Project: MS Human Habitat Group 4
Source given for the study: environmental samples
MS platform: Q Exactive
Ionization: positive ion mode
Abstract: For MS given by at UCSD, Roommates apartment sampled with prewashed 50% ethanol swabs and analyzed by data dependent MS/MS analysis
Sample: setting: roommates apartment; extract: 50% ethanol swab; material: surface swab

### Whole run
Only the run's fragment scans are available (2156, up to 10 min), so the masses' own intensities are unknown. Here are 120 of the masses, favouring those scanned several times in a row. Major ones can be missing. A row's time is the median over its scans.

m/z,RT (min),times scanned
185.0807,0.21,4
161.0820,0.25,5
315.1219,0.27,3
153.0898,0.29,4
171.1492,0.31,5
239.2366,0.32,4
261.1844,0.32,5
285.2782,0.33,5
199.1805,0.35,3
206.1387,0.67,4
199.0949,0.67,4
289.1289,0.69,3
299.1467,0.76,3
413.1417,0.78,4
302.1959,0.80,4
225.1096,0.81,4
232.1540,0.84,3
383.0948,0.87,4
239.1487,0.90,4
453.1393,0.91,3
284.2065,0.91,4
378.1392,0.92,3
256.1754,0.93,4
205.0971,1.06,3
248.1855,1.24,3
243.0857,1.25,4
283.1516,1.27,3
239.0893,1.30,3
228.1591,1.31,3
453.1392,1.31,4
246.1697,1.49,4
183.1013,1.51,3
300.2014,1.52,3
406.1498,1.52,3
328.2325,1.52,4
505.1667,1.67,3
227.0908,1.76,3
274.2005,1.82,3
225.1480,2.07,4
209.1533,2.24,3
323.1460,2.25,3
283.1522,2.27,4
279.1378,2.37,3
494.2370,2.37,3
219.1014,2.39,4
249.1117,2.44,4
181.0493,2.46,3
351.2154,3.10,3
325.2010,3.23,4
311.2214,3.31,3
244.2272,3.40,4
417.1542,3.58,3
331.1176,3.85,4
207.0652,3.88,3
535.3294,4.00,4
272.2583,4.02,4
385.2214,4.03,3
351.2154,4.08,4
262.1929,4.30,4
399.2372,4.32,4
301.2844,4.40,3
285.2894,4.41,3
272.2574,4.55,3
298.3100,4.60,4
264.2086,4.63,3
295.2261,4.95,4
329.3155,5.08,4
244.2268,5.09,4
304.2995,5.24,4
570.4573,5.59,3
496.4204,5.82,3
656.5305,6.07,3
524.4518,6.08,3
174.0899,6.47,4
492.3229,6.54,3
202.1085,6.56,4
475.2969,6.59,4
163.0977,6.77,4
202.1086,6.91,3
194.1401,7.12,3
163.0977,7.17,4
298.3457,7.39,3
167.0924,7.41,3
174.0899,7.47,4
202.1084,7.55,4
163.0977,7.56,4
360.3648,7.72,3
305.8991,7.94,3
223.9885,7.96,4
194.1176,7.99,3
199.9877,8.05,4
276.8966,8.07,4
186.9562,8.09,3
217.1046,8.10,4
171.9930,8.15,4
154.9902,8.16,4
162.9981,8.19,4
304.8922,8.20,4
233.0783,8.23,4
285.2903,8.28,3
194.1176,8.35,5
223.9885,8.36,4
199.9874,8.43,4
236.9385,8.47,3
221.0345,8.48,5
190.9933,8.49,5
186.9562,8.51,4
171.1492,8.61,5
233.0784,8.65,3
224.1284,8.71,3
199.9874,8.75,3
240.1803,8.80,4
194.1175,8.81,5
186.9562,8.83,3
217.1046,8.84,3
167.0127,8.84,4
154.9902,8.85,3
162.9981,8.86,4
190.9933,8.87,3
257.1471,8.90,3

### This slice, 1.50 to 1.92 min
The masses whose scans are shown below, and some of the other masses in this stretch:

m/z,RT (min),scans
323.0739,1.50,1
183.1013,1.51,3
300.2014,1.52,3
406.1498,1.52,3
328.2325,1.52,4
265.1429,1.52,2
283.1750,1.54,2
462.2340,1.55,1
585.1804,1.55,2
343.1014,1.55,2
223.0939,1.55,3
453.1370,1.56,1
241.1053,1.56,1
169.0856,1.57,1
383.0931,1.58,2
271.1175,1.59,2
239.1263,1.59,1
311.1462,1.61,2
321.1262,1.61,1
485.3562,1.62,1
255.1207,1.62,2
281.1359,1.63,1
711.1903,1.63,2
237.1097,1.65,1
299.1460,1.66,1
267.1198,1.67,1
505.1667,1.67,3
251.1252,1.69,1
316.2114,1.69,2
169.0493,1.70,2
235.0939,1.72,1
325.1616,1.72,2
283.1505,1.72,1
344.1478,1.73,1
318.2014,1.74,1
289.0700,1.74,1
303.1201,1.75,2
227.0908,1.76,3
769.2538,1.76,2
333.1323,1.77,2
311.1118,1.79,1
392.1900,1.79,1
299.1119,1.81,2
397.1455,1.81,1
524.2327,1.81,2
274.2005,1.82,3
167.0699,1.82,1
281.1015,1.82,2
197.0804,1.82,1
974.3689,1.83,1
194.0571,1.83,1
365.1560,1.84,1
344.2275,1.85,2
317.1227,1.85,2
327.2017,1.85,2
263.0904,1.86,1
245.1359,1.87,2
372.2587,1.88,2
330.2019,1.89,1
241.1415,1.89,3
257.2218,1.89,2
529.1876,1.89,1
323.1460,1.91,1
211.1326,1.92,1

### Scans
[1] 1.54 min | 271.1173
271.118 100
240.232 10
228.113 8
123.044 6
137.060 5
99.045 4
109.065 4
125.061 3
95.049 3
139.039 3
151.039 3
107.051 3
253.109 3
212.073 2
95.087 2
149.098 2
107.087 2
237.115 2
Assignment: Losses from the precursor: C6H10O5 to 109.065. Ion formula probably C13H19O6+. This spectrum alone may not be enough to confirm it.

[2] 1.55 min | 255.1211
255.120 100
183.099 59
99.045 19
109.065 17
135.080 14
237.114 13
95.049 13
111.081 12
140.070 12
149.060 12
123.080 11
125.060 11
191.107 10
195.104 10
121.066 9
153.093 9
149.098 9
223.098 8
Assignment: Ion formula probably C11H20NaO5+. This ion alone may not settle the call.

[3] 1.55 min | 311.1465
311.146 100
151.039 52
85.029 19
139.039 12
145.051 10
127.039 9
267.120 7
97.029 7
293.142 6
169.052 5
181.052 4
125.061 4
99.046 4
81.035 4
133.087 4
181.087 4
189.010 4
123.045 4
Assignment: Ion C14H24NaO6+, likely [M+Na]+ of C14H24O6; structure open. This scan alone may not settle the call.

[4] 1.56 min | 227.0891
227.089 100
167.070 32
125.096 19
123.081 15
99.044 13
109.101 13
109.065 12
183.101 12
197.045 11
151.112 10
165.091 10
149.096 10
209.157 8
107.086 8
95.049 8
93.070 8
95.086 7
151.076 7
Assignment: Ion C9H16NaO5+, likely [M+Na]+ of C9H16O5; structure open. This ion alone may not settle the call.

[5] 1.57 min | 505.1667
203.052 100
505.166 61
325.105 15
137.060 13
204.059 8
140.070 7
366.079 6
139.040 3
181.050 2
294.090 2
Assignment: Losses from the precursor: C6H12O6 to 325.105. Assigned product ions: 325.105 C17H18NaO5+, 203.052 C6H12NaO6+. [M+Na]+ of C23H30O11; a weak lead is Hovetrichoside A, COc1cc(C(CO)C(OC2OC(CO)C(O)C(O)C2O)c2ccc(O)c(OC)c2)ccc1O or something close to it. Likely class: Stilbenes.

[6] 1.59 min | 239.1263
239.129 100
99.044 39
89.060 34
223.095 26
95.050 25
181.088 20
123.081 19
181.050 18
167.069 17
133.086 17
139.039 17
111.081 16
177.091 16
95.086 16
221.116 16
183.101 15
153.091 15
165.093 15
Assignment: Losses from the precursor: H2O to 221.116. Ion formula probably C13H19O4+. This spectrum alone may not be enough to confirm it.

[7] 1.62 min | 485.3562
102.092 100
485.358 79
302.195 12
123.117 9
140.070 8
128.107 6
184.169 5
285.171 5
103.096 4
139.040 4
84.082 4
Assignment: Fragments: 302.195 C15H28NO5+, 102.092 C5H12NO+. Likely CC1(C)CC(OC(=O)CCC(=O)OC2CC(C)(C)N(CCO)C(C)(C)C2)CC(C)(C)N1CCO (C26H48N2O6, [M+H]+). Likely class: Piperidines.
Chance of each structure for C26H48N2O6 [M+H]+: 0.71 CC1(C)CC(OC(=O)CCC(=O)OC2CC(C)(C)N(CCO)C(C)(C)C2)CC(C)(C)N1CCO; 0.04 CCON1C(C)(C)CC(OC(=O)CCC(=O)OC2CC(C)(C)N(OCC)C(C)(C)C2)CC1(C)C; 0.25 something else

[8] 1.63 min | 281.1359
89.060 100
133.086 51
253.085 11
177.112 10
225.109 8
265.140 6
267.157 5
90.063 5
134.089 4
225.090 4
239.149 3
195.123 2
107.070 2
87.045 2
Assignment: By mass alone: 133.086 C6H13O3+, 89.060 C4H9O2+. No confident formula. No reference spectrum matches.

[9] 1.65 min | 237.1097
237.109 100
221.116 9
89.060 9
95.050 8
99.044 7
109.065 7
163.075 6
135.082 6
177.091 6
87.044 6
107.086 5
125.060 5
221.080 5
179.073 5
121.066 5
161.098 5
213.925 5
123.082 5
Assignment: Ion formula probably C11H18NaO4+. This scan alone may not settle the call.

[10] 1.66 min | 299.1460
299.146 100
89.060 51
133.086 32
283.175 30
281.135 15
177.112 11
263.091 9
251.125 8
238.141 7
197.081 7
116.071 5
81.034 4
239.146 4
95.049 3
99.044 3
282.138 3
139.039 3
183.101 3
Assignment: Losses from the precursor: H2O to 281.135. By mass alone: 133.086 C6H13O3+, 116.071 C5H10NO2+, 95.049 C6H7O+, 89.060 C4H9O2+, 81.034 C5H5O+. No confident formula. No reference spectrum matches.

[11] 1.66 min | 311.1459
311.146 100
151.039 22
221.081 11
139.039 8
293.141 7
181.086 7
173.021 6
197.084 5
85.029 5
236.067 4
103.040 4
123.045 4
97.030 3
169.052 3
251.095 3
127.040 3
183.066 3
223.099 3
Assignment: Fragment formulas: 181.086 C10H13O3+, 151.039 C8H7O3+, 139.039 C7H7O3+. Ion C14H24NaO6+, likely [M+Na]+ of C14H24O6; structure open.

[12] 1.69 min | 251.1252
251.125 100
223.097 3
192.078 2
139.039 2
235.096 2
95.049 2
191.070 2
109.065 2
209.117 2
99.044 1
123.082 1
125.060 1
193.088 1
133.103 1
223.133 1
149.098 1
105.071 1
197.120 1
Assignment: Peaks explained: 139.039 C7H7O3+, 95.049 C6H7O+. Ion C12H20NaO4+, likely [M+Na]+ of C12H20O4; structure open.

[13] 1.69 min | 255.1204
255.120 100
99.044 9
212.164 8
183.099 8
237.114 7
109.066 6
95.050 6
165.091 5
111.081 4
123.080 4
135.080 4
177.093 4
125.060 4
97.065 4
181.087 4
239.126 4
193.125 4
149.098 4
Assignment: Ion formula probably C11H20NaO5+. This ion alone may not settle the call.

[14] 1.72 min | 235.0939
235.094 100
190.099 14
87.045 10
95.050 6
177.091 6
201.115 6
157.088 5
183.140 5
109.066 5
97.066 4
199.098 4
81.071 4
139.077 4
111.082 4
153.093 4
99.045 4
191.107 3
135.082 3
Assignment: Ion formula C11H16NaO4+; adduct and structure open. This ion alone may not settle the call.

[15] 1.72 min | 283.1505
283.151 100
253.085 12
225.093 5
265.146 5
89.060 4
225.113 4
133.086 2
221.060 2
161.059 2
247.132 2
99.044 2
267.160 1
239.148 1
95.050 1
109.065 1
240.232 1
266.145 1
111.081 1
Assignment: Fragment formulas: 133.086 C6H13O3+, 99.044 C5H7O2+, 89.060 C4H9O2+. Ion formula probably C13H24NaO5+.

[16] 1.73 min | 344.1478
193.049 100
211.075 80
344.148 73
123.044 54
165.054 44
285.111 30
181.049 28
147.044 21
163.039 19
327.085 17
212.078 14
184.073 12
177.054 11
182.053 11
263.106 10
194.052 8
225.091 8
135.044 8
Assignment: Reads as calcium adduct ion (CaC13H26N3O5+).

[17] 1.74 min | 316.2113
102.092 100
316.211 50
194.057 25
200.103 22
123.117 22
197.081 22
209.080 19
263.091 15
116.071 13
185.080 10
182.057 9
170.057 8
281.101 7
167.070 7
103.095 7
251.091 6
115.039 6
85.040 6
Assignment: Peaks explained: 185.080 C9H13O4+, 167.070 C9H11O3+, 123.117 C9H15+, 116.071 C5H10NO2+, 115.039 C5H7O3+, 102.092 C5H12NO+. Ion C16H30NO5+, likely [M+H]+ of C16H29NO5; structure open.
Chance of each structure for C16H29NO5 [M+H]+: 0.13 COC(=O)CCC(=O)OCCN1C(C)(C)CC(O)CC1(C)C; 0.87 something else

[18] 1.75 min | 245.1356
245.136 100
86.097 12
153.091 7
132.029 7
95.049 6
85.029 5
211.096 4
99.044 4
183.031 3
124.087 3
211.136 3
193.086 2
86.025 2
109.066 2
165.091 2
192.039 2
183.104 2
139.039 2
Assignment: By mass alone: 124.087 C6H10N3+. No confident formula. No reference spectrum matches.

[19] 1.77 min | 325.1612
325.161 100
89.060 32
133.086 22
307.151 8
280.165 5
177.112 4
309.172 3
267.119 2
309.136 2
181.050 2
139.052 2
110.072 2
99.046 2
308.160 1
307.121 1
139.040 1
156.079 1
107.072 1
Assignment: Losses from the precursor: H2O to 307.151. Ion C15H26NaO6+, likely [M+Na]+ of C15H26O6; structure open.

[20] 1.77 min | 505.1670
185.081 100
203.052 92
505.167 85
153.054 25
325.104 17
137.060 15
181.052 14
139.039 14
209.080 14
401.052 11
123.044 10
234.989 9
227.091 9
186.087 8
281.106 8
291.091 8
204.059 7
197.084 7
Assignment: Losses from the precursor: C6H12O6 to 325.104. Assigned ions: 325.104 C17H18NaO5+, 203.052 C6H12NaO6+, 185.081 C9H13O4+, 153.054 C8H9O3+, 139.039 C7H7O3+, 137.060 C8H9O2+. [M+Na]+ of C23H30O11; a weak lead is Hovetrichoside A, COc1cc(C(CO)C(OC2OC(CO)C(O)C(O)C2O)c2ccc(O)c(OC)c2)ccc1O or something close to it.

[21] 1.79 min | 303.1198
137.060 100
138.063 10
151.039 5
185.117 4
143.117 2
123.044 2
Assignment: Tentative formulas, best first: C15H20NaO5+, score 0.17. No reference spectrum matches.

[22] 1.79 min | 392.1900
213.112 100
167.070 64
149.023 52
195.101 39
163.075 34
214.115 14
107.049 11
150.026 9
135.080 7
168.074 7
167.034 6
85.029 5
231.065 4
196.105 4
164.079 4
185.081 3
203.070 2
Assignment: Peaks explained: 213.112 C11H17O4+, 167.070 C9H11O3+, 149.023 C8H5O3+. [M+NH4]+ of C17H26O9; a weak lead is Dihydrosyringin, COc1cc(CCCO)cc(OC)c1OC1OC(CO)C(O)C(O)C1O or something close to it. Likely class: Organooxygen compounds.

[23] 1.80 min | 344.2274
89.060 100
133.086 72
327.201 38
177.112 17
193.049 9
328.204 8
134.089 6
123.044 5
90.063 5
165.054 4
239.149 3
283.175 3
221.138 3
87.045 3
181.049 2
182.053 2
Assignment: Peaks explained: 133.086 C6H13O3+, 89.060 C4H9O2+. C14H30O8, seen as [M+NH4]+; assigned to heptaethylene glycol, OCCOCCOCCOCCOCCOCCOCCO. Likely class: Organooxygen compounds.
Chance of each structure for C14H30O8 [M+NH4]+: 0.95 heptaethylene glycol, OCCOCCOCCOCCOCCOCCOCCO; 0.05 something else

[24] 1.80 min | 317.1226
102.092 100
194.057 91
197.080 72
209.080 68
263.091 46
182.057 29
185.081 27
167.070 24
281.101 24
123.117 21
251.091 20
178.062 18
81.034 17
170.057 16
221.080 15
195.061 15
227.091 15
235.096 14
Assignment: Losses from the precursor: 2 H2O to 281.101, 3 H2O to 263.091, C5H8O4 to 185.081. Assigned ions: 263.091 C14H15O5+, 209.080 C11H13O4+, 197.080 C10H13O4+. Ion C14H21O8+, likely [M+H]+ of C14H20O8; structure open.

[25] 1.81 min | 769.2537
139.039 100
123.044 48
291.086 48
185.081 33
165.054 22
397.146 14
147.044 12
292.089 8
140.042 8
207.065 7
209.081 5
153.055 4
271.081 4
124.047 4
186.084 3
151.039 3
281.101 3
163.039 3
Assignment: Peaks explained: 139.039 C7H7O3+, 123.044 C7H7O2+. Ion formula probably C35H45O19+.

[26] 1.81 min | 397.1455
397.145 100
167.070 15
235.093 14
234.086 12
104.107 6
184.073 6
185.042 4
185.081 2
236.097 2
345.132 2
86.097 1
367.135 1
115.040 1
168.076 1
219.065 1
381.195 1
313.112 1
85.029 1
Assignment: Elutes with scan 22, and the two masses fit one molecule, C17H26O9, as [M+NH4]+ there and [M+Na]+ here. Without that clue: Losses from the precursor: C6H10O5 to 235.093. By mass alone: 104.107 C5H14NO+, 86.097 C5H12N+. No confident formula. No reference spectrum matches.

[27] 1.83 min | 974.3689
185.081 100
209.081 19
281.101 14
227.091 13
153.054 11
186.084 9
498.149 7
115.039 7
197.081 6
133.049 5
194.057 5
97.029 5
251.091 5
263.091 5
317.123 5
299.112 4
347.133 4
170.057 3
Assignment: Fragments: 209.081 C11H13O4+, 185.081 C9H13O4+. Ion formula probably C40H64NO26+.

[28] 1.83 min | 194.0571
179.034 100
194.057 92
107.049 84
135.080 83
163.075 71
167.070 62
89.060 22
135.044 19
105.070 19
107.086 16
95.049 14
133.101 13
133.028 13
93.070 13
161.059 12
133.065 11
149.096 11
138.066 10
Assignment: By mass alone: 138.066 C6H8N3O+, 95.049 C6H7O+, 89.060 C4H9O2+. No confident formula. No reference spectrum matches.

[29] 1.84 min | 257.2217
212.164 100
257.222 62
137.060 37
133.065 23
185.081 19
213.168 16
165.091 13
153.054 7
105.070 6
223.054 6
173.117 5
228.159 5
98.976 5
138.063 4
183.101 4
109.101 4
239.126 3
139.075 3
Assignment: Losses from the precursor: C2H7N to 212.164. Tentative formulas, best first: C14H29N2O2+, score 0.29. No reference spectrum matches.

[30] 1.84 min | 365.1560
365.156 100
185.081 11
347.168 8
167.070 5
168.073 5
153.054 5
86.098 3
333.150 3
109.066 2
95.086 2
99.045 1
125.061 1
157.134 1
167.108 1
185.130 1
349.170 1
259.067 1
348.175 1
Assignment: Elutes with scan 23, and together they fit one molecule, C14H30O8, as [M+NH4]+ there and [M+K]+ here. Going by this scan only: Ion formula probably C15H21N6O5+. This spectrum alone may not be enough to confirm it.

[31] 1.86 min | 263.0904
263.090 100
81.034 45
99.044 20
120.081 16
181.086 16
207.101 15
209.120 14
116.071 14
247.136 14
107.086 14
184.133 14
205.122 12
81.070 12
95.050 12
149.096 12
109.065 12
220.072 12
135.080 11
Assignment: By mass alone: 120.081 C8H10N+, 116.071 C5H10NO2+, 107.086 C8H11+, 99.044 C5H7O2+, 81.034 C5H5O+. No confident formula. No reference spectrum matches.

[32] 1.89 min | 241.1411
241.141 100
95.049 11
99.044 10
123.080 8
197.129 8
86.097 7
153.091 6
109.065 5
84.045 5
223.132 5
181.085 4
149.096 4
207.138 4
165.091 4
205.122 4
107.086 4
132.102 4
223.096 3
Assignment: By mass alone: 132.102 C6H14NO2+, 86.097 C5H12N+. No confident formula. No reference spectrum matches.

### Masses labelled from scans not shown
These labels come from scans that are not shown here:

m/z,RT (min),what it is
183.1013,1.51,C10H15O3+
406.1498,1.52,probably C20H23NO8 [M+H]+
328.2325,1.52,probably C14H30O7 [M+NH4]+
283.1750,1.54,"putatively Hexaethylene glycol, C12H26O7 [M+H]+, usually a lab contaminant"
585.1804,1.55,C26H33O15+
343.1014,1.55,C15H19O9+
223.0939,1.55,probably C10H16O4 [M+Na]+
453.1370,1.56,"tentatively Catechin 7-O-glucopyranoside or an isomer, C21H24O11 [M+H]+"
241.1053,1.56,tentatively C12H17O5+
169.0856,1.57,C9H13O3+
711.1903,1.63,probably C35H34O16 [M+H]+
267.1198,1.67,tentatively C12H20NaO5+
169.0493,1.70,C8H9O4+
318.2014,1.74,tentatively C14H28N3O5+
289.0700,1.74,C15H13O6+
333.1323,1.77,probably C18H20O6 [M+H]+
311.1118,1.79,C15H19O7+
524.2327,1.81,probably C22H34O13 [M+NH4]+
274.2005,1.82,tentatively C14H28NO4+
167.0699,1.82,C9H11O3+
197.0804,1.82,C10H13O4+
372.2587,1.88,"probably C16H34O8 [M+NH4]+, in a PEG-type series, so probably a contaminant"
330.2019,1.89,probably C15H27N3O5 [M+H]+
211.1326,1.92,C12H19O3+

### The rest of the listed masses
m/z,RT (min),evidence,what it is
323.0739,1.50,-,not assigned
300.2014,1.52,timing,"probably [M+NH4]+ of the molecule that gives 283.1750 (putatively Hexaethylene glycol), usually a lab contaminant"
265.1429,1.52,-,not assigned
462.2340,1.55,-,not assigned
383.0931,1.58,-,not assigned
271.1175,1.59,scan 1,tentatively C13H19O6+
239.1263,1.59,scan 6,tentatively C13H19O4+
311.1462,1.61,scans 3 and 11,probably C14H24O6 [M+Na]+
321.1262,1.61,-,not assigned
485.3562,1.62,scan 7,"likely CC1(C)CC(OC(=O)CCC(=O)OC2CC(C)(C)N(CCO)C(C)(C)C2)CC(C)(C)N1CCO, C26H48N2O6 [M+H]+, usually a lab contaminant"
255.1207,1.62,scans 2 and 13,tentatively C11H20NaO5+
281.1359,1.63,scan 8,not assigned
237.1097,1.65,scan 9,tentatively C11H18NaO4+
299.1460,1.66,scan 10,not assigned
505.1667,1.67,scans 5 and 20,"tentatively Hovetrichoside A or an isomer, C23H30O11 [M+Na]+"
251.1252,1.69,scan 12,probably C12H20O4 [M+Na]+
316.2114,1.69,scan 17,probably C16H29NO5 [M+H]+
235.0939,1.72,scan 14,probably C11H16NaO4+
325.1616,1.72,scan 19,probably C15H26O6 [M+Na]+
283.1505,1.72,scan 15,tentatively C13H24NaO5+
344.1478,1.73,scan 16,probably a calcium adduct ion
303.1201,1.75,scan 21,not assigned
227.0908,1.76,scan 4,probably C9H16O5 [M+Na]+
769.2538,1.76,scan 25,tentatively C35H45O19+
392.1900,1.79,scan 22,"tentatively Dihydrosyringin or an isomer, C17H26O9 [M+NH4]+"
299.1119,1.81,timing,probably [M+H-H2O]+ of the molecule that gives 317.1227 (C14H20O8)
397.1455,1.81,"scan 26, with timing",probably [M+Na]+ of the molecule that gives 392.1900 (tentatively Dihydrosyringin or an isomer)
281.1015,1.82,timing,probably [M+H-2H2O]+ of the molecule that gives 317.1227 (C14H20O8)
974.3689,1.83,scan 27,tentatively C40H64NO26+
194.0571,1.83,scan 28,not assigned
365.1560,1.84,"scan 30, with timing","tentatively C15H21N6O5+, though it may just be [M+K]+ of the molecule that gives 344.2275 (heptaethylene glycol), usually a lab contaminant"
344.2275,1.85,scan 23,"heptaethylene glycol, C14H30O8 [M+NH4]+, usually a lab contaminant"
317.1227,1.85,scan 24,probably C14H20O8 [M+H]+
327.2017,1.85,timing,"probably [M+H]+ of the molecule that gives 344.2275 (heptaethylene glycol), usually a lab contaminant"
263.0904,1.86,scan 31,not assigned
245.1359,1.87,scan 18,not assigned
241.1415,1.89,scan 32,not assigned
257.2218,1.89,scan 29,not assigned
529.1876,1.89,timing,probably [M+Na]+ of the molecule that gives 524.2327 (C22H34O13)
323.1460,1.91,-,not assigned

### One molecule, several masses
- At 1.54 min, 2 masses probably come from one molecule, putatively Hexaethylene glycol (C12H26O7), usually a lab contaminant: 283.1750 [M+H]+ and 300.2014 [M+NH4]+.
- At 1.79 min, 2 masses probably come from one molecule, tentatively Dihydrosyringin or an isomer (C17H26O9): 392.1900 [M+NH4]+ and 397.1455 [M+Na]+.
- At 1.81 min, 2 masses probably come from one molecule, C22H34O13: 524.2327 [M+NH4]+ and 529.1876 [M+Na]+.
- At 1.85 min, 2 masses probably come from one molecule, heptaethylene glycol (C14H30O8), usually a lab contaminant: 344.2275 [M+NH4]+ and 327.2017 [M+H]+.
- At 1.85 min, 3 masses probably come from one molecule, C14H20O8: 317.1227 [M+H]+, 299.1119 [M+H-H2O]+ and 281.1015 [M+H-2H2O]+.